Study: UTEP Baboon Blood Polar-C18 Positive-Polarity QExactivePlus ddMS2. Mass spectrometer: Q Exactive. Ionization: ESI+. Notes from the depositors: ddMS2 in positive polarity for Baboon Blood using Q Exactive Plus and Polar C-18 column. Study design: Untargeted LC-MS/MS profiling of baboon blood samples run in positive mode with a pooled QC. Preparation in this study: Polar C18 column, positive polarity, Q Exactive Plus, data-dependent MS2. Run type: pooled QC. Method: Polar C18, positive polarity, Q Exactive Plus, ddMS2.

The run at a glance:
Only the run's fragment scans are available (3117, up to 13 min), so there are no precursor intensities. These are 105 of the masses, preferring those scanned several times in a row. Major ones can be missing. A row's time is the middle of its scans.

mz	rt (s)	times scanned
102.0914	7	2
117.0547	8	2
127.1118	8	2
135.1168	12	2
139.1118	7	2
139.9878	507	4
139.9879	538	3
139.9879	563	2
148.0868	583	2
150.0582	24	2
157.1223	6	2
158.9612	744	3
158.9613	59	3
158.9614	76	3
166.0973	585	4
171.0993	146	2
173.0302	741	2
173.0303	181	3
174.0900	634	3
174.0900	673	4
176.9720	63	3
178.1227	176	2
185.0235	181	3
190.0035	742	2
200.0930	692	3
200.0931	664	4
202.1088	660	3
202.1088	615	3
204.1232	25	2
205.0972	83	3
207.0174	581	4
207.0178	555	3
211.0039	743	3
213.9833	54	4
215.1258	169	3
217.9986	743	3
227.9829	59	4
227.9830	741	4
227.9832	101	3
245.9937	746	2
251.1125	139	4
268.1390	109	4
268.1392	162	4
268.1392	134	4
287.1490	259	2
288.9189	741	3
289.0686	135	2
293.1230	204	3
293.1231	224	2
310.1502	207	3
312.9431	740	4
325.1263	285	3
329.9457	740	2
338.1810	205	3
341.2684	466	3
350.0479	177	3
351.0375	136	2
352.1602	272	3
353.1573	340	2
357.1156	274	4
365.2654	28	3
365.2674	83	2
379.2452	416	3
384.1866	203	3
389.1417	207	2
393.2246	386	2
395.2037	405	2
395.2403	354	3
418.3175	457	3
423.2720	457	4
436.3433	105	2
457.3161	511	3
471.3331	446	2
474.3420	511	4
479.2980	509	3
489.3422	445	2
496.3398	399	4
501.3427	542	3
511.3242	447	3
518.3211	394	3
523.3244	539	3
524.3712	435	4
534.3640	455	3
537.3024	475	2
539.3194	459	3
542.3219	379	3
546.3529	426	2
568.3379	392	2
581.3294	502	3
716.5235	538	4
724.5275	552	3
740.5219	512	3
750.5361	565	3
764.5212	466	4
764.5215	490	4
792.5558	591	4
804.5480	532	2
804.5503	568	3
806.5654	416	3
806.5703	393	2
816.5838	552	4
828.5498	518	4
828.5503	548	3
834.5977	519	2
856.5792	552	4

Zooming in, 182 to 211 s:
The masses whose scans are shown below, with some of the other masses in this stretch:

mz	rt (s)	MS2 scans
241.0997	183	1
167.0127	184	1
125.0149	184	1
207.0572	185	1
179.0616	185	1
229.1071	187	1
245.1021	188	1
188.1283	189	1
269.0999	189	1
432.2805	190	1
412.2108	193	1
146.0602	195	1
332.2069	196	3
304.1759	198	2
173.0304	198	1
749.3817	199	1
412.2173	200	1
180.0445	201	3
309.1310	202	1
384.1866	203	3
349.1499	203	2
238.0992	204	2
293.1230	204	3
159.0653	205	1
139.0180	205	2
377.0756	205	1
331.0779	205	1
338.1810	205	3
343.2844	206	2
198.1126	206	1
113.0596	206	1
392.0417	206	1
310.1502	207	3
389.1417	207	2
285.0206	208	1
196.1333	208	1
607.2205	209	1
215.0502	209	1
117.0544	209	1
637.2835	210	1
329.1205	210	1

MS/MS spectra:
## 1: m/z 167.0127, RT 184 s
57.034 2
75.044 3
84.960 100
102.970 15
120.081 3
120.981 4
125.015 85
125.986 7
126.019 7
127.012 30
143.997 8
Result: Reads as calcium adduct ion (CaC5H7N2O2+). Confidence 0.62.

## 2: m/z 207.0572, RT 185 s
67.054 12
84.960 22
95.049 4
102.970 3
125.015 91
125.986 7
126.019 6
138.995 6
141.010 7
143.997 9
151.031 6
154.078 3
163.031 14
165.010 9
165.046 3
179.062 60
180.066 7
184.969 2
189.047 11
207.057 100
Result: Ion formula C12H12ClO+; adduct and structure open. Possibly formed in the source. Confidence 0.99.
Annotated peaks:
- 67.054 C5H7+
- 95.049 C6H7O+
- 125.015 C7H6Cl+ loss of C5H6O
- 138.995 C7H4ClO+ loss of C5H8
- 141.010 C7H6ClO+ loss of C5H6
- 151.031 C9H8Cl+ loss of C3H4O
- 163.031 C10H8Cl+ loss of C2H4O
- 165.010 C9H6ClO+ loss of C3H6
- 179.062 C11H12Cl+ loss of CO
- 189.047 C12H10Cl+ loss of H2O
- 207.057 C12H12ClO+ precursor

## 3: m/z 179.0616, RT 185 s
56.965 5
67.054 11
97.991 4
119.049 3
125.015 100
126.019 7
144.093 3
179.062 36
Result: Ion formula probably C11H12Cl+. Possibly formed in the source. Confidence 0.87.
Annotated peaks:
- 67.054 C5H7+
- 125.015 C7H6Cl+ loss of C4H6
- 179.062 C11H12Cl+ precursor

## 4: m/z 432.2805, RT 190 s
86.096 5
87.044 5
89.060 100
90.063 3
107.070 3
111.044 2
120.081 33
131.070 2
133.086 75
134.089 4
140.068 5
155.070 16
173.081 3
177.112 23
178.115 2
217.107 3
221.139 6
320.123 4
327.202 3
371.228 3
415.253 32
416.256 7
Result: Ion formula C18H42NO10+; adduct and structure open. Confidence 1.00.
Annotated peaks:
- 87.044 C4H7O2+
- 89.060 C4H9O2+
- 133.086 C6H13O3+
- 155.070 C8H11O3+
- 177.112 C8H17O4+
- 221.139 C10H21O5+
- 415.253 C18H39O10+ loss of NH3

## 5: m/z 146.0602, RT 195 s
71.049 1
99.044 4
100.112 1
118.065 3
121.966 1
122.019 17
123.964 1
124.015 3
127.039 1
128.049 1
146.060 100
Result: Ion formula probably C9H8NO+. This spectrum alone may not be enough to confirm it.

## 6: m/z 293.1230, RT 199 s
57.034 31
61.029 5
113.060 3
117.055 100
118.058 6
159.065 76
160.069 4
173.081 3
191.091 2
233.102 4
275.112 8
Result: Ion C12H21O8+, likely [M+H]+ of C12H20O8; structure open. Confidence 1.00. Class: Glycerolipids.
Chance of each structure for C12H20O8 [M+H]+:
- [3-(2,3-diacetyloxypropoxy)-2-hydroxypropyl] acetate, CC(=O)OCC(O)COCC(COC(C)=O)OC(C)=O: 0.18
- CC(=O)OCC(COCC(CO)OC(C)=O)OC(C)=O: 0.15
- [2-(2,3-diacetyloxypropoxy)-3-hydroxypropyl] acetate, CC(=O)OCC(CO)OCC(COC(C)=O)OC(C)=O: 0.10
- not listed: 0.57
Annotated peaks:
- 57.034 C3H5O+
- 61.029 C2H5O2+
- 117.055 C5H9O3+
- 159.065 C7H11O4+
- 233.102 C10H17O6+ loss of C2H4O2
- 275.112 C12H19O7+ loss of H2O

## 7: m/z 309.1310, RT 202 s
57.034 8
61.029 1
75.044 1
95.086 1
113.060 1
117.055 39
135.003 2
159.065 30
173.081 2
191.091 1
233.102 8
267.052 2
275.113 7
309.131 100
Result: Tentatively C=C(C)C(=O)OCCOCCOCCOC(=O)C(=C)C (C14H22O6, [M+Na]+). Another ion of the same compound would help confirm this. Confidence 0.53.
Annotated peaks:
- 57.034 C3H5O+
- 117.055 C5H9O3+
- 159.065 C7H11O4+
- 173.081 C8H13O4+
- 233.102 C10H17O6+ loss of C4H5Na
- 309.131 C14H22NaO6+ precursor

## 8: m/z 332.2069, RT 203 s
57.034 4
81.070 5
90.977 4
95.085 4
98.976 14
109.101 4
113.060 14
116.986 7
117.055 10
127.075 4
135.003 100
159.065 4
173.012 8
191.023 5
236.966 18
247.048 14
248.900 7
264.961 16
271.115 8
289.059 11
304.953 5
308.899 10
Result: Fragments with one fitting formula: 117.055 C5H9O3+, 113.060 C6H9O2+. No confident formula. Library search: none.

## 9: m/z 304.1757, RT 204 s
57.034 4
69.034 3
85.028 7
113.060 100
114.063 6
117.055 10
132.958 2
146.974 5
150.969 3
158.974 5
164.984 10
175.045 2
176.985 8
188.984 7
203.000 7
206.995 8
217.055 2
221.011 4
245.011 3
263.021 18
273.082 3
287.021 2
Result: Ion formula probably C14H26NO6+. Confidence 0.59. Class: Carboxylic acids and derivatives.
Annotated peaks:
- 57.034 C3H5O+
- 85.028 C4H5O2+
- 113.060 C6H9O2+
- 117.055 C5H9O3+

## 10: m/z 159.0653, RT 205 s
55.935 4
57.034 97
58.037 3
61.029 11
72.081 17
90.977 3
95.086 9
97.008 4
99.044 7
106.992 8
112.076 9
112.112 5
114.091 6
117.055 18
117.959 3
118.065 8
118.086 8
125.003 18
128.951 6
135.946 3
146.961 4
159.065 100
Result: Ion formula C7H11O4+; adduct and structure open. Confidence 0.98.
Chance of each structure:
- 2-acetyloxyprop-1-enyl acetate, CC(=O)OC=C(C)OC(C)=O as [M+H]+: 0.14
- [(E)-3-acetyloxyprop-2-enyl] acetate, CC(=O)OC=CCOC(C)=O as [M+H]+: 0.13
- Glyceryl diacetate, CC(=O)OCC(CO)OC(C)=O as [M+H-H2O]+: 0.05
- not listed: 0.68
Annotated peaks:
- 57.034 C3H5O+
- 61.029 C2H5O2+ loss of C5H6O2
- 99.044 C5H7O2+ loss of C2H4O2
- 117.055 C5H9O3+ loss of C2H2O
- 159.065 C7H11O4+ precursor

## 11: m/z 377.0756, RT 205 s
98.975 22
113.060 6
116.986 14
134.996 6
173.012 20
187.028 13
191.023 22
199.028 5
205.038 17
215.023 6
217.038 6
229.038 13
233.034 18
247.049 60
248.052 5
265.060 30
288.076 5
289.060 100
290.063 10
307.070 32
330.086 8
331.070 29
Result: Reads as metal adduct ion. Confidence 0.60.

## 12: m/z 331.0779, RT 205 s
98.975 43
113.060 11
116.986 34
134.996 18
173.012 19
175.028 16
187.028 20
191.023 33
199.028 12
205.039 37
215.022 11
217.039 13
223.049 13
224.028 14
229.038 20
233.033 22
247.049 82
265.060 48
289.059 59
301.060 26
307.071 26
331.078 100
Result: Comes out with scan 6, and the two masses fit one molecule, C12H20O8, as [M+H]+ there and [M+K]+ here. From this scan alone: No confident formula. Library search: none.

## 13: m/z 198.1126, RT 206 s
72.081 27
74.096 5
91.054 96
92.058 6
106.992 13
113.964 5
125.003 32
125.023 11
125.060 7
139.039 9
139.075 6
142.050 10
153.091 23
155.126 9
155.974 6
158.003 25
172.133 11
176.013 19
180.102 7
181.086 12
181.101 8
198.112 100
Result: Ion formula probably C10H16NO3+. Confidence 0.76.
Annotated peaks:
- 72.081 C4H10N+
- 74.096 C4H12N+
- 91.054 C7H7+
- 125.023 C6H5O3+ loss of C4H11N
- 125.060 C7H9O2+ loss of C3H7NO
- 139.039 C7H7O3+ loss of C3H9N
- 139.075 C8H11O2+ loss of C2H5NO
- 142.050 C6H8NO3+ loss of C4H8
- 153.091 C9H13O2+ loss of CH3NO
- 180.102 C10H14NO2+ loss of H2O
- 181.086 C10H13O3+ loss of NH3
- 198.112 C10H16NO3+ precursor

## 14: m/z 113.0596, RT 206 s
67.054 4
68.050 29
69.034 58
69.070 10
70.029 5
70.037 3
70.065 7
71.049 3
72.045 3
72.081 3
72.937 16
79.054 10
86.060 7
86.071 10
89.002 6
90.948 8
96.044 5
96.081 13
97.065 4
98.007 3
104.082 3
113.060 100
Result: Neutral losses: CO2 to 69.070. Fragments with one fitting formula: 97.065 C6H9O+, 79.054 C6H7+, 72.045 C3H6NO+, 70.029 C3H4NO+, 69.070 C5H9+, 69.034 C4H5O+, 68.050 C4H6N+, 67.054 C5H7+. No confident formula. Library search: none.

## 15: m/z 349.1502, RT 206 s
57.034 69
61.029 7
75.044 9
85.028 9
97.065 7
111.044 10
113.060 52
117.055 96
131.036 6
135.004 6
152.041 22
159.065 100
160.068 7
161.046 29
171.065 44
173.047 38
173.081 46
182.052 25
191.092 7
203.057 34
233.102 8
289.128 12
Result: Ion formula probably C15H25O9+. This scan alone may not settle the call. Confidence 0.78.
Chance of each structure:
- CC(=O)OCC(O)COCC(COCC(O)COC(C)=O)OC(C)=O as [M+H-H2O]+: 0.12
- O=C(O)CCCC1OC(CCCC(=O)O)OC(CCCC(=O)O)O1 as [M+H]+: 0.04
- not listed: 0.84
Annotated peaks:
- 57.034 C3H5O+
- 61.029 C2H5O2+
- 75.044 C3H7O2+
- 85.028 C4H5O2+
- 97.065 C6H9O+
- 111.044 C6H7O2+
- 113.060 C6H9O2+
- 117.055 C5H9O3+
- 159.065 C7H11O4+
- 171.065 C8H11O4+
- 173.081 C8H13O4+
- 191.092 C8H15O5+
- 233.102 C10H17O6+
- 289.128 C13H21O7+ loss of C2H4O2

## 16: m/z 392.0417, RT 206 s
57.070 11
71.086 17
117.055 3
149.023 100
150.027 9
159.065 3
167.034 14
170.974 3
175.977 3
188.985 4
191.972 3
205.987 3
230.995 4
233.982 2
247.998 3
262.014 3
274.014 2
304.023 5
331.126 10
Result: Fragments with one fitting formula: 71.086 C5H11+, 57.070 C4H9+. No confident formula. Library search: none.

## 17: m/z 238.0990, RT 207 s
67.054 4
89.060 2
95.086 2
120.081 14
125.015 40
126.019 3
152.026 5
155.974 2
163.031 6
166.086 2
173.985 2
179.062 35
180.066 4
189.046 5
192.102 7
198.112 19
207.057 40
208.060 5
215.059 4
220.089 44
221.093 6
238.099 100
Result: Likely Ketamine, CNC1(c2ccccc2Cl)CCCCC1=O (C13H16ClNO, [M+H]+). Confidence 0.81.
Chance of each structure for C13H16ClNO [M+H]+:
- Ketamine, CNC1(c2ccccc2Cl)CCCCC1=O: 0.81
- 1-(2-Chloro-N-methylbenzimidoyl)cyclopentanol, CN=C(c1ccccc1Cl)C1(O)CCCC1: 0.05
- 1-(2-chlorophenyl)-2-methyliminocyclohexan-1-ol, CN=C1CCCCC1(O)c1ccccc1Cl: 0.04
- not listed: 0.10
Annotated peaks:
- 67.054 C5H7+
- 95.086 C7H11+
- 120.081 C8H10N+
- 125.015 C7H6Cl+ chlorobenzyl
- 152.026 C8H7ClN+ loss of C5H10O
- 163.031 C10H8Cl+ loss of C3H9NO
- 179.062 C11H12Cl+ loss of C2H5NO
- 189.046 C12H10Cl+
- 207.057 C12H12ClO+ loss of CH5N
- 220.089 C13H15ClN+ loss of H2O
- 238.099 C13H17ClNO+ precursor

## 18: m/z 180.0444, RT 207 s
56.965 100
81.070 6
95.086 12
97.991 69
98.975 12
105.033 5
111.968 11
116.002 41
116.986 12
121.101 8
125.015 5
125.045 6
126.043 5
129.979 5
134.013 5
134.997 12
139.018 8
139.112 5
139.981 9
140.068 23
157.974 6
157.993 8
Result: Reads as calcium adduct ion (CaC6H10N3O+). Confidence 0.52.

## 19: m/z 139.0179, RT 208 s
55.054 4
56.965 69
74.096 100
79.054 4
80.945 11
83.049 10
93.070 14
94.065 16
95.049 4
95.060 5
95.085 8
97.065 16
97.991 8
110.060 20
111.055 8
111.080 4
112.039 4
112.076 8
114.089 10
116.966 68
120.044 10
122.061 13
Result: No confident formula. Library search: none.

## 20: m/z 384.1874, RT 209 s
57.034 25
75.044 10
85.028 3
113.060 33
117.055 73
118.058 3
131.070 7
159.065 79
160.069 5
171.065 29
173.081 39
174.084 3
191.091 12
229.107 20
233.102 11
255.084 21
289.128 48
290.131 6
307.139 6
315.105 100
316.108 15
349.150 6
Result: Ion C15H30NO10+, likely [M+NH4]+ of C15H26O10; structure open. Confidence 0.98. Class: Glycerolipids.
Chance of each structure for C15H26O10 [M+NH4]+:
- CC(=O)OCC(COCC(COCC(O)CO)OC(C)=O)OC(C)=O (in silico): 0.07
- CC(=O)OCC(O)COCC(COCC(O)COC(C)=O)OC(C)=O: 0.05
- not listed: 0.88
Annotated peaks:
- 57.034 C3H5O+
- 75.044 C3H7O2+
- 113.060 C6H9O2+
- 117.055 C5H9O3+
- 131.070 C6H11O3+
- 159.065 C7H11O4+
- 171.065 C8H11O4+
- 173.081 C8H13O4+
- 191.091 C8H15O5+
- 233.102 C10H17O6+
- 289.128 C13H21O7+
- 307.139 C13H23O8+ loss of C2H7NO2
- 349.150 C15H25O9+ loss of H2O + NH3

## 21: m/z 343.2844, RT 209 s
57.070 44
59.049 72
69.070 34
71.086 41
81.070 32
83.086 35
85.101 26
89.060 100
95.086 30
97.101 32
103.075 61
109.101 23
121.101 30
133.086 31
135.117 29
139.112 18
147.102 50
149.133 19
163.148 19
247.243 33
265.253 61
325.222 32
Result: Ion formula probably C20H39O4+. Confidence 0.69.
Annotated peaks:
- 57.070 C4H9+
- 59.049 C3H7O+
- 69.070 C5H9+
- 71.086 C5H11+
- 81.070 C6H9+
- 83.086 C6H11+
- 85.101 C6H13+
- 95.086 C7H11+
- 97.101 C7H13+
- 103.075 C5H11O2+
- 109.101 C8H13+
- 121.101 C9H13+
- 135.117 C10H15+
- 139.112 C9H15O+
- 147.102 C7H15O3+
- 149.133 C11H17+
- 163.148 C12H19+
- 247.243 C18H31+
- 265.253 C18H33O+ loss of C2H6O3

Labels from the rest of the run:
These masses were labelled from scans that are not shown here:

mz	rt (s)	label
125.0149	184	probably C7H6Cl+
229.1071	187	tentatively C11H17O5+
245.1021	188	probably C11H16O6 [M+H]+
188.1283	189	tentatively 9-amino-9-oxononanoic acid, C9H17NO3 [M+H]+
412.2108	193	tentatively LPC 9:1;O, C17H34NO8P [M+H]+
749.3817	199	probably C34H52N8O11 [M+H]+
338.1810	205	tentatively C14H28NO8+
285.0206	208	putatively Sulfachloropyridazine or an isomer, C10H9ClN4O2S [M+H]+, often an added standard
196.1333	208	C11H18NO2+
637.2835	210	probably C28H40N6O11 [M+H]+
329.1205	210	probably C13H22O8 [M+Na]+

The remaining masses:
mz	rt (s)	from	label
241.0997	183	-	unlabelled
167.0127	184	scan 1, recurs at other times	probably a calcium adduct ion (perhaps background, or a peak's tail)
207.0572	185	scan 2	C12H12ClO+
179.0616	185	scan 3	tentatively C11H12Cl+
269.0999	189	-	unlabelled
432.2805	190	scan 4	C18H42NO10+
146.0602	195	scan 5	tentatively C9H8NO+
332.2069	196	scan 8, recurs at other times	unlabelled (perhaps background, or a peak's tail)
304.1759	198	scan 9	tentatively C14H26NO6+
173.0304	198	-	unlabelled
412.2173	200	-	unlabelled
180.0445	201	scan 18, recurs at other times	probably a calcium adduct ion (perhaps background, or a peak's tail)
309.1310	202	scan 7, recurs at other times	tentatively C=C(C)C(=O)OCCOCCOCCOC(=O)C(=C)C, C14H22O6 [M+Na]+, usually a lab contaminant (perhaps background, or a peak's tail)
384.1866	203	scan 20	probably C15H26O10 [M+NH4]+
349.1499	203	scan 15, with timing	probably [M+H-H2O]+ of the molecule that gives 384.1866 (C15H26O10)
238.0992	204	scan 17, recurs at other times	likely Ketamine, C13H16ClNO [M+H]+ (perhaps background, or a peak's tail)
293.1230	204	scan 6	probably C12H20O8 [M+H]+
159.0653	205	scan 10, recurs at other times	C7H11O4+ (perhaps background, or a peak's tail)
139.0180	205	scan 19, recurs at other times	unlabelled (perhaps background, or a peak's tail)
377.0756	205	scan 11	probably a metal adduct ion
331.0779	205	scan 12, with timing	probably [M+K]+ of the molecule that gives 293.1230 (C12H20O8)
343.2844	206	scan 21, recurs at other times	tentatively C20H39O4+ (perhaps background, or a peak's tail)
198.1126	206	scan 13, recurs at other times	tentatively C10H16NO3+ (perhaps background, or a peak's tail)
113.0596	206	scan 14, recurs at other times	unlabelled (perhaps background, or a peak's tail)
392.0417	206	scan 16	unlabelled
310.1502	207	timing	probably [M+NH4]+ of the molecule that gives 293.1230 (C12H20O8)
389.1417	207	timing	probably [M+Na]+ of the molecule that gives 384.1866 (C15H26O10)
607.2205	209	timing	probably [2M+Na]+ of the molecule that gives 293.1230 (C12H20O8)
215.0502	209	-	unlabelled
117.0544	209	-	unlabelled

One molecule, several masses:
- At 203 s, 3 masses probably come from one molecule, C15H26O10: 384.1866 [M+NH4]+, 389.1417 [M+Na]+ and 349.1499 [M+H-H2O]+.
- At 204 s, 4 masses probably come from one molecule, C12H20O8: 293.1230 [M+H]+, 310.1502 [M+NH4]+, 331.0779 [M+K]+ and 607.2205 [2M+Na]+.